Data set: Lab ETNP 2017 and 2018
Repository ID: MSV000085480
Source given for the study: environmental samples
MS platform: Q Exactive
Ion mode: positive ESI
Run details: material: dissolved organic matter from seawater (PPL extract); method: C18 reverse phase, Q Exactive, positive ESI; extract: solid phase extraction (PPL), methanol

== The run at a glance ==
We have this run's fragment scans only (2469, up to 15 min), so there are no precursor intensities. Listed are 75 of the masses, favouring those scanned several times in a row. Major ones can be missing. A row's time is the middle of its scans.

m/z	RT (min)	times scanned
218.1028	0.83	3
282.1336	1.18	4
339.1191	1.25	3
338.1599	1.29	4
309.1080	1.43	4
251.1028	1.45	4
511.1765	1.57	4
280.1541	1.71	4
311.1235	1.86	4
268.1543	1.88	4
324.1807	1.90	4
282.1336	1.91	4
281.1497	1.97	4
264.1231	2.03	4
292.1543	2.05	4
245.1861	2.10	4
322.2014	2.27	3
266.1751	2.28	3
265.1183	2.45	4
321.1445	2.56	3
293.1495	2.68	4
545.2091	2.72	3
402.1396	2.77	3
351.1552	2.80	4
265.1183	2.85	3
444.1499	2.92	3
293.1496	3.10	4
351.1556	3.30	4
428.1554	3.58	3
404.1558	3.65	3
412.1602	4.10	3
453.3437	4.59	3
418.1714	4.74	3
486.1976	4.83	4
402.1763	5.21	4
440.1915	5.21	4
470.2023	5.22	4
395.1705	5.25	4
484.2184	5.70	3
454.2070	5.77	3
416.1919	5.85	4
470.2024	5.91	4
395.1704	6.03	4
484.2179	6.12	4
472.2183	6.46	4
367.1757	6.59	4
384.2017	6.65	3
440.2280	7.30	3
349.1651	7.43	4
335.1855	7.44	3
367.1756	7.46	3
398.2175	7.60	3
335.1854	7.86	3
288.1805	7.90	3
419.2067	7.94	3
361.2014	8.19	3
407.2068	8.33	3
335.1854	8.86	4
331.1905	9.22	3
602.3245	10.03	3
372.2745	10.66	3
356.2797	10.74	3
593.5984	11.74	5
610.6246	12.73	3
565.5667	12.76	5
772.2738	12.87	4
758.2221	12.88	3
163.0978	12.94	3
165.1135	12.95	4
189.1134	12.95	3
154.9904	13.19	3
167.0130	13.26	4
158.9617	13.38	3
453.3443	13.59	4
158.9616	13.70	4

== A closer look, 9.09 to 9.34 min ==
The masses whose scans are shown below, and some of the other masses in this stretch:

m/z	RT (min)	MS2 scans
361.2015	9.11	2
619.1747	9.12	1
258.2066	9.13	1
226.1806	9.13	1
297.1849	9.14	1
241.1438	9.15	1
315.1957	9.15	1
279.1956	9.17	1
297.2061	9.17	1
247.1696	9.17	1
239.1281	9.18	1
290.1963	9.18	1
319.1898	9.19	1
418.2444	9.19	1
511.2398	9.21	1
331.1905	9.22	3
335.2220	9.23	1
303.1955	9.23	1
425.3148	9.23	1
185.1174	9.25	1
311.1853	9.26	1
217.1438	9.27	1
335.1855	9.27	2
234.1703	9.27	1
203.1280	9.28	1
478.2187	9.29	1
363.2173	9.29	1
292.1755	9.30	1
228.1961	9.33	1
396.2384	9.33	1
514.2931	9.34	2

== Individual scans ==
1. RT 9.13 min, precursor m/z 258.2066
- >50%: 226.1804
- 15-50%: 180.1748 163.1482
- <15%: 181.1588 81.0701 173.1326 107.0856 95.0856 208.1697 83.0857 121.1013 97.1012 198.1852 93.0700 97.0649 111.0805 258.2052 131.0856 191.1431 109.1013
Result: Ion C14H28NO3+, likely [M+H]+ of C14H27NO3; structure open. Likely class: Fatty Acyls.
Chance of each structure for C14H27NO3 [M+H]+: COC(=O)CCCCCCCCCCCC(N)=O (in silico) 9%; 14-amino-14-oxotetradecanoic acid, NC(=O)CCCCCCCCCCCCC(=O)O (in silico) 3%; other 88%
Annotated peaks: 258.2052 = precursor; 226.1804 = C13H24NO2+; 208.1697 = C13H22NO+; 181.1588 = C12H21O+; 180.1748 = C12H22N+; 173.1326 = C13H17+; 163.1482 = C12H19+; 121.1013 = C9H13+; 107.0856 = C8H11+; 97.1012 = C7H13+; 95.0856 = C7H11+; 83.0857 = C6H11+; 81.0701 = C6H9+

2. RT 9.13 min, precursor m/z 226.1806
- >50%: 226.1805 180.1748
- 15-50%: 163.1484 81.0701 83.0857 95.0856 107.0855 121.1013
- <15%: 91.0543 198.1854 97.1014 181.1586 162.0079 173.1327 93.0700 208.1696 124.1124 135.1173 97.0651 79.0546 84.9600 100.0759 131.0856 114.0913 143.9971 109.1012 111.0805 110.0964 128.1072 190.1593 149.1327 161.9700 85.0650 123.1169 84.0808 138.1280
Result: Level 3: related to the [M+H-H2O]+ ion of Brassylic acid, O=C(O)CCCCCCCCCCCC(=O)O, with +HN -O (-0.9840 Da). Ion formula C13H24NO2+. The link is tentative.
Annotated peaks: 226.1805 = precursor; 208.1696 = C13H22NO+; 190.1593 = C13H20N+; 181.1586 = C12H21O+; 180.1748 = C12H22N+; 173.1327 = C13H17+; 163.1484 = C12H19+; 149.1327 = C11H17+; 138.1280 = C9H16N+; 135.1173 = C10H15+; 131.0856 = C10H11+; 128.1072 = C7H14NO+; 124.1124 = C8H14N+; 123.1169 = C9H15+; 121.1013 = C9H13+; 114.0913 = C6H12NO+; 111.0805 = C7H11O+; 110.0964 = C7H12N+; 109.1012 = C8H13+; 107.0855 = C8H11+; 100.0759 = C5H10NO+; 97.1014 = C7H13+; 97.0651 = C6H9O+; 95.0856 = C7H11+; 93.0700 = C7H9+; 91.0543 = C7H7+; 85.0650 = C5H9O+; 84.0808 = C5H10N+; 83.0857 = C6H11+; 81.0701 = C6H9+; 79.0546 = C6H7+

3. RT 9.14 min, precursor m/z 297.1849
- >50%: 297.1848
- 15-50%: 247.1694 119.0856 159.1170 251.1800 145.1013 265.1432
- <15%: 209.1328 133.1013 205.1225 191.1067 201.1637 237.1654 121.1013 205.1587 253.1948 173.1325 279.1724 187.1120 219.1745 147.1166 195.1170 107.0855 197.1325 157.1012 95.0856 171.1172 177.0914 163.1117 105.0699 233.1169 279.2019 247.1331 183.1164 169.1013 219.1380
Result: The ion is C20H25O2+.
Annotated peaks: 297.1848 = precursor; 253.1948 = C19H25+; 251.1800 = C19H23+; 247.1694 = C16H23O2+; 219.1380 = C14H19O2+; 209.1328 = C16H17+; 205.1587 = C14H21O+; 205.1225 = C13H17O2+; 201.1637 = C15H21+; 197.1325 = C15H17+; 195.1170 = C15H15+; 191.1067 = C12H15O2+; 187.1120 = C13H15O+; 183.1164 = C14H15+; 177.0914 = C11H13O2+; 173.1325 = C13H17+; 171.1172 = C13H15+; 169.1013 = C13H13+; 163.1117 = C11H15O+; 159.1170 = C12H15+; 157.1012 = C12H13+; 147.1166 = C11H15+; 145.1013 = C11H13+; 133.1013 = C10H13+; 121.1013 = C9H13+; 119.0856 = C9H11+; 107.0855 = C8H11+; 105.0699 = C8H9+; 95.0856 = C7H11+

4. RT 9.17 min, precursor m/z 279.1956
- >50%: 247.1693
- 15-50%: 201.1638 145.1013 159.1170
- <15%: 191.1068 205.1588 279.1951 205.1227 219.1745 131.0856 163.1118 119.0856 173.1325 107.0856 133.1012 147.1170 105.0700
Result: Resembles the [M+H]+ spectrum of Methyl jasmonate (CCC=CCC1C(=O)CCC1CC(=O)OC, m/z 225.1485); the precursor differs by +C4H6. So [M+H]+ of C17H26O3. The scaffold is a hypothesis.
Annotated peaks: 279.1951 = precursor; 247.1693 = C16H23O2+; 219.1745 = C15H23O+; 205.1588 = C14H21O+; 205.1227 = C13H17O2+; 201.1638 = C15H21+; 191.1068 = C12H15O2+; 173.1325 = C13H17+; 163.1118 = C11H15O+; 159.1170 = C12H15+; 147.1170 = C11H15+; 145.1013 = C11H13+; 133.1012 = C10H13+; 131.0856 = C10H11+; 119.0856 = C9H11+; 107.0856 = C8H11+; 105.0700 = C8H9+

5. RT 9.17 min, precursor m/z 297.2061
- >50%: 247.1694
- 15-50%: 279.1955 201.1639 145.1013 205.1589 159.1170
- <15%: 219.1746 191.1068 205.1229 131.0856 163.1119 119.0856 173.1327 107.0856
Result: The ion is C17H29O4+.
Annotated peaks: 279.1955 = C17H27O3+; 247.1694 = C16H23O2+; 219.1746 = C15H23O+; 205.1589 = C14H21O+; 201.1639 = C15H21+; 159.1170 = C12H15+; 145.1013 = C11H13+

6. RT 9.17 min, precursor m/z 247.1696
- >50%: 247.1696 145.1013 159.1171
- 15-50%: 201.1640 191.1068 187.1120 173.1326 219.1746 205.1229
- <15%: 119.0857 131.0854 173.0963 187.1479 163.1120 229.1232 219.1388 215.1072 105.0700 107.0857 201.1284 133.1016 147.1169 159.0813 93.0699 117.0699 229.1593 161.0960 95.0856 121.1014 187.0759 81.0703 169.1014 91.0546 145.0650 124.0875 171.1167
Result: The ion is C16H23O2+.
Annotated peaks: 247.1696 = precursor; 229.1593 = C16H21O+; 219.1746 = C15H23O+; 219.1388 = C14H19O2+; 205.1229 = C13H17O2+; 201.1640 = C15H21+; 201.1284 = C14H17O+; 191.1068 = C12H15O2+; 187.1479 = C14H19+; 187.1120 = C13H15O+; 173.1326 = C13H17+; 173.0963 = C12H13O+; 171.1167 = C13H15+; 169.1014 = C13H13+; 163.1120 = C11H15O+; 161.0960 = C11H13O+; 159.1171 = C12H15+; 159.0813 = C11H11O+; 147.1169 = C11H15+; 145.1013 = C11H13+; 145.0650 = C10H9O+; 133.1016 = C10H13+; 131.0854 = C10H11+; 121.1014 = C9H13+; 119.0857 = C9H11+; 117.0699 = C9H9+; 107.0857 = C8H11+; 105.0700 = C8H9+; 95.0856 = C7H11+; 93.0699 = C7H9+; 91.0546 = C7H7+; 81.0703 = C6H9+

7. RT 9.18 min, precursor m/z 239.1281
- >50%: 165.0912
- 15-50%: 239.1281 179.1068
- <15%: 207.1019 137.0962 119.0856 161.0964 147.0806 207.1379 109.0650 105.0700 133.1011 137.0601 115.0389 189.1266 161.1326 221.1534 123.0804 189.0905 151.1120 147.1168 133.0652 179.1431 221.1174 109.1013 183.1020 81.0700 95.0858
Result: Ion C13H19O4+, likely [M+H]+ of C13H18O4; structure open.
Annotated peaks: 239.1281 = precursor; 207.1019 = C12H15O3+; 179.1068 = C11H15O2+; 165.0912 = C10H13O2+; 161.0964 = C11H13O+; 147.0806 = C10H11O+; 137.0962 = C9H13O+; 133.1011 = C10H13+; 119.0856 = C9H11+; 109.0650 = C7H9O+; 105.0700 = C8H9+

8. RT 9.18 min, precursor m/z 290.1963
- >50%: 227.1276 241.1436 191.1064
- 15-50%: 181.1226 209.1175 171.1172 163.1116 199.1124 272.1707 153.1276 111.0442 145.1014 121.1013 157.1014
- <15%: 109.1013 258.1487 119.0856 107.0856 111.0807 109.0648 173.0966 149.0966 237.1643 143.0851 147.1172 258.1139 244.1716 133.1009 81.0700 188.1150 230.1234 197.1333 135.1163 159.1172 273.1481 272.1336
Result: Ion C14H28NO5+, likely [M+NH4]+ of C14H24O5; structure open.
Annotated peaks: 241.1436 = C13H21O4+; 227.1276 = C12H19O4+; 209.1175 = C12H17O3+; 191.1064 = C12H15O2+; 181.1226 = C11H17O2+; 173.0966 = C12H13O+; 171.1172 = C13H15+; 163.1116 = C11H15O+; 159.1172 = C12H15+; 157.1014 = C12H13+; 153.1276 = C10H17O+; 149.0966 = C10H13O+; 147.1172 = C11H15+; 145.1014 = C11H13+; 143.0851 = C11H11+; 135.1163 = C10H15+; 133.1009 = C10H13+; 121.1013 = C9H13+; 119.0856 = C9H11+; 111.0807 = C7H11O+; 111.0442 = C6H7O2+; 109.1013 = C8H13+; 109.0648 = C7H9O+; 107.0856 = C8H11+; 81.0700 = C6H9+

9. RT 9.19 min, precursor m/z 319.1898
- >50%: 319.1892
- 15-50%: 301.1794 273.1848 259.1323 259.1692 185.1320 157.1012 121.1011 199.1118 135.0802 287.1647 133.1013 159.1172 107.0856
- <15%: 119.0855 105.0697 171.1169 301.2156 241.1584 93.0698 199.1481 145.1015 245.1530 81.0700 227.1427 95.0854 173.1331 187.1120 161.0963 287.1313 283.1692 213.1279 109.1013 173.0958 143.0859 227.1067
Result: The ion is C19H27O4+.
Annotated peaks: 319.1892 = precursor; 301.1794 = C19H25O3+; 287.1647 = C18H23O3+; 283.1692 = C19H23O2+; 273.1848 = C18H25O2+; 259.1692 = C17H23O2+; 259.1323 = C16H19O3+; 245.1530 = C16H21O2+; 241.1584 = C17H21O+; 227.1427 = C16H19O+; 213.1279 = C15H17O+; 199.1481 = C15H19+; 199.1118 = C14H15O+; 187.1120 = C13H15O+; 185.1320 = C14H17+; 173.1331 = C13H17+; 173.0958 = C12H13O+; 171.1169 = C13H15+; 161.0963 = C11H13O+; 159.1172 = C12H15+; 157.1012 = C12H13+; 145.1015 = C11H13+; 143.0859 = C11H11+; 135.0802 = C9H11O+; 133.1013 = C10H13+; 121.1011 = C9H13+; 119.0855 = C9H11+; 109.1013 = C8H13+; 107.0856 = C8H11+; 105.0697 = C8H9+; 95.0854 = C7H11+; 93.0698 = C7H9+; 81.0700 = C6H9+

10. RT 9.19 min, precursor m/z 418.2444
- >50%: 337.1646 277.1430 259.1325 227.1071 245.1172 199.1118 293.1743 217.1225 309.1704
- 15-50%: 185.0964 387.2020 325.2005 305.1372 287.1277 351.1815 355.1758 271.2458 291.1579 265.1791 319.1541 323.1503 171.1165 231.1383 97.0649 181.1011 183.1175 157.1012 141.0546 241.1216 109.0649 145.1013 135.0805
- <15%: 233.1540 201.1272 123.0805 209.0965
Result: Ion C20H36NO8+, likely [M+NH4]+ of C20H32O8; structure open.
Annotated peaks: 387.2020 = C19H31O8+; 355.1758 = C18H27O7+; 351.1815 = C19H27O6+; 337.1646 = C18H25O6+; 325.2005 = C18H29O5+; 319.1541 = C18H23O5+; 309.1704 = C17H25O5+; 305.1372 = C17H21O5+; 293.1743 = C17H25O4+; 291.1579 = C17H23O4+; 287.1277 = C17H19O4+; 265.1791 = C16H25O3+; 227.1071 = C15H15O2+; 217.1225 = C14H17O2+; 209.0965 = C15H13O+; 201.1272 = C14H17O+; 199.1118 = C14H15O+; 185.0964 = C13H13O+; 183.1175 = C14H15+; 181.1011 = C14H13+; 171.1165 = C13H15+; 157.1012 = C12H13+; 145.1013 = C11H13+; 141.0546 = C7H9O3+; 135.0805 = C9H11O+; 123.0805 = C8H11O+; 109.0649 = C7H9O+; 97.0649 = C6H9O+

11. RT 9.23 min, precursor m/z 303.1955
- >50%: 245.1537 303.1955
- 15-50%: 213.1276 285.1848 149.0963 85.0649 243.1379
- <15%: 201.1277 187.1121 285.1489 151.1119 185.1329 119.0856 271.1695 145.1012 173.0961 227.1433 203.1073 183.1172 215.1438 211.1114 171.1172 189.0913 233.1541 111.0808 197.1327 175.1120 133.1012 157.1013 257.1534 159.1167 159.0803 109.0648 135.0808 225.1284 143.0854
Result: The ion is C19H27O3+.
Annotated peaks: 303.1955 = precursor; 285.1848 = C19H25O2+; 271.1695 = C18H23O2+; 257.1534 = C17H21O2+; 245.1537 = C16H21O2+; 243.1379 = C16H19O2+; 233.1541 = C15H21O2+; 227.1433 = C16H19O+; 225.1284 = C16H17O+; 215.1438 = C15H19O+; 213.1276 = C15H17O+; 203.1073 = C13H15O2+; 201.1277 = C14H17O+; 197.1327 = C15H17+; 189.0913 = C12H13O2+; 187.1121 = C13H15O+; 185.1329 = C14H17+; 183.1172 = C14H15+; 175.1120 = C12H15O+; 173.0961 = C12H13O+; 171.1172 = C13H15+; 159.1167 = C12H15+; 159.0803 = C11H11O+; 157.1013 = C12H13+; 151.1119 = C10H15O+; 149.0963 = C10H13O+; 145.1012 = C11H13+; 143.0854 = C11H11+; 135.0808 = C9H11O+; 133.1012 = C10H13+; 119.0856 = C9H11+; 111.0808 = C7H11O+; 109.0648 = C7H9O+; 85.0649 = C5H9O+

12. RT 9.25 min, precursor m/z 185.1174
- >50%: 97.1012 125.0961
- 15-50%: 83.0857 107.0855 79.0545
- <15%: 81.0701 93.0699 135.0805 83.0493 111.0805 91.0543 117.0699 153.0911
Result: The ion is C10H17O3+.
Annotated peaks: 135.0805 = C9H11O+; 125.0961 = C8H13O+; 107.0855 = C8H11+; 97.1012 = C7H13+; 93.0699 = C7H9+; 83.0857 = C6H11+; 81.0701 = C6H9+; 79.0545 = C6H7+

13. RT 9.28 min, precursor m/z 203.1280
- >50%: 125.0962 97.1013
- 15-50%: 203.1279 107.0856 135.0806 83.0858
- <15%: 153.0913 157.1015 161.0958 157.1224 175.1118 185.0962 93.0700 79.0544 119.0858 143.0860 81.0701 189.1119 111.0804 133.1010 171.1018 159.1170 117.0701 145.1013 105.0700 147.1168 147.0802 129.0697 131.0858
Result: The ion is C10H19O4+. Possibly formed in the source.
Annotated peaks: 203.1279 = precursor; 189.1119 = C9H17O4+; 171.1018 = C9H15O3+; 157.1224 = C9H17O2+; 153.0913 = C9H13O2+; 135.0806 = C9H11O+; 125.0962 = C8H13O+; 119.0858 = C9H11+; 111.0804 = C7H11O+; 107.0856 = C8H11+; 97.1013 = C7H13+; 93.0700 = C7H9+; 83.0858 = C6H11+; 81.0701 = C6H9+; 79.0544 = C6H7+

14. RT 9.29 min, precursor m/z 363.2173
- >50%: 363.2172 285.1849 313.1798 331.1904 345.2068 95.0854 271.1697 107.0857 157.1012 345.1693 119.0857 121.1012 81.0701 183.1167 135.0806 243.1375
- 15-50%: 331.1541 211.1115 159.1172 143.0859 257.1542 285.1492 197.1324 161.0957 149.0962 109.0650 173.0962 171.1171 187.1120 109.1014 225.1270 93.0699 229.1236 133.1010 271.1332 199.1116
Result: The ion is C21H31O5+.
Annotated peaks: 363.2172 = precursor; 345.2068 = C21H29O4+; 331.1904 = C20H27O4+; 313.1798 = C20H25O3+; 285.1849 = C19H25O2+; 285.1492 = C18H21O3+; 271.1697 = C18H23O2+; 257.1542 = C17H21O2+; 243.1375 = C16H19O2+; 199.1116 = C14H15O+; 197.1324 = C15H17+; 187.1120 = C13H15O+; 183.1167 = C14H15+; 173.0962 = C12H13O+; 171.1171 = C13H15+; 161.0957 = C11H13O+; 159.1172 = C12H15+; 157.1012 = C12H13+; 149.0962 = C10H13O+; 143.0859 = C11H11+; 135.0806 = C9H11O+; 133.1010 = C10H13+; 121.1012 = C9H13+; 119.0857 = C9H11+; 109.1014 = C8H13+; 109.0650 = C7H9O+; 107.0857 = C8H11+; 95.0854 = C7H11+; 93.0699 = C7H9+; 81.0701 = C6H9+

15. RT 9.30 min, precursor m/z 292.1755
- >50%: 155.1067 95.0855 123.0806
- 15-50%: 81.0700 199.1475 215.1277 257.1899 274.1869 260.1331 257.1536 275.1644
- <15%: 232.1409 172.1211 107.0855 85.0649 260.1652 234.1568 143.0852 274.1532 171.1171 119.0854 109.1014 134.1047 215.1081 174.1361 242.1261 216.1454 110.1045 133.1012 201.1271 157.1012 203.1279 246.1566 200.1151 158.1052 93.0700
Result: Best ion formula, uncertain: C13H26NO6+.
Annotated peaks: 215.1277 = C11H19O4+; 203.1279 = C10H19O4+; 157.1012 = C12H13+; 155.1067 = C9H15O2+; 143.0852 = C11H11+; 133.1012 = C10H13+; 123.0806 = C8H11O+; 119.0854 = C9H11+; 109.1014 = C8H13+; 107.0855 = C8H11+; 95.0855 = C7H11+; 93.0700 = C7H9+; 85.0649 = C5H9O+; 81.0700 = C6H9+

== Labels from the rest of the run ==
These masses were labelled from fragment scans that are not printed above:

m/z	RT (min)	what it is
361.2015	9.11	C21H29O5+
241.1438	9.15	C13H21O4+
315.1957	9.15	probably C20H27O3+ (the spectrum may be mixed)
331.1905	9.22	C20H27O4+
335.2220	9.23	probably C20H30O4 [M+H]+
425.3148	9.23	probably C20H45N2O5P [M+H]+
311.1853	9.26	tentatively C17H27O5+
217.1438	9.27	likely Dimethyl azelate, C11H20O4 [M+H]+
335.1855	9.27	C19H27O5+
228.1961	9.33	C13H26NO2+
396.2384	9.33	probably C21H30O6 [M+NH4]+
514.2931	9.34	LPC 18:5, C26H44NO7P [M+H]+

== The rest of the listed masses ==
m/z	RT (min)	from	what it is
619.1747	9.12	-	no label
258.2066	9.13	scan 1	probably C14H27NO3 [M+H]+
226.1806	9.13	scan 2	C13H24NO2+
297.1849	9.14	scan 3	C20H25O2+
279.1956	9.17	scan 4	probably C17H26O3 [M+H]+
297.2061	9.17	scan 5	C17H29O4+
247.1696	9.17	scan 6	C16H23O2+
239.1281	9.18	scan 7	probably C13H18O4 [M+H]+
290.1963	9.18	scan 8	probably C14H24O5 [M+NH4]+
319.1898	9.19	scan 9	C19H27O4+
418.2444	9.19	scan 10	probably C20H32O8 [M+NH4]+
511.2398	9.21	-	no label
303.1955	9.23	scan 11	C19H27O3+
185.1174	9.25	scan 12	C10H17O3+
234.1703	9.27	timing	probably [M+NH4]+ of the molecule that gives 217.1438 (likely Dimethyl azelate)
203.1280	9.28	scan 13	C10H19O4+
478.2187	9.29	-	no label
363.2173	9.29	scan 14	C21H31O5+
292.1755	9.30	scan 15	tentatively C13H26NO6+

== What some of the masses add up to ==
- At 9.27 min, 2 masses probably come from one molecule, likely Dimethyl azelate (C11H20O4): 217.1438 [M+H]+ and 234.1703 [M+NH4]+.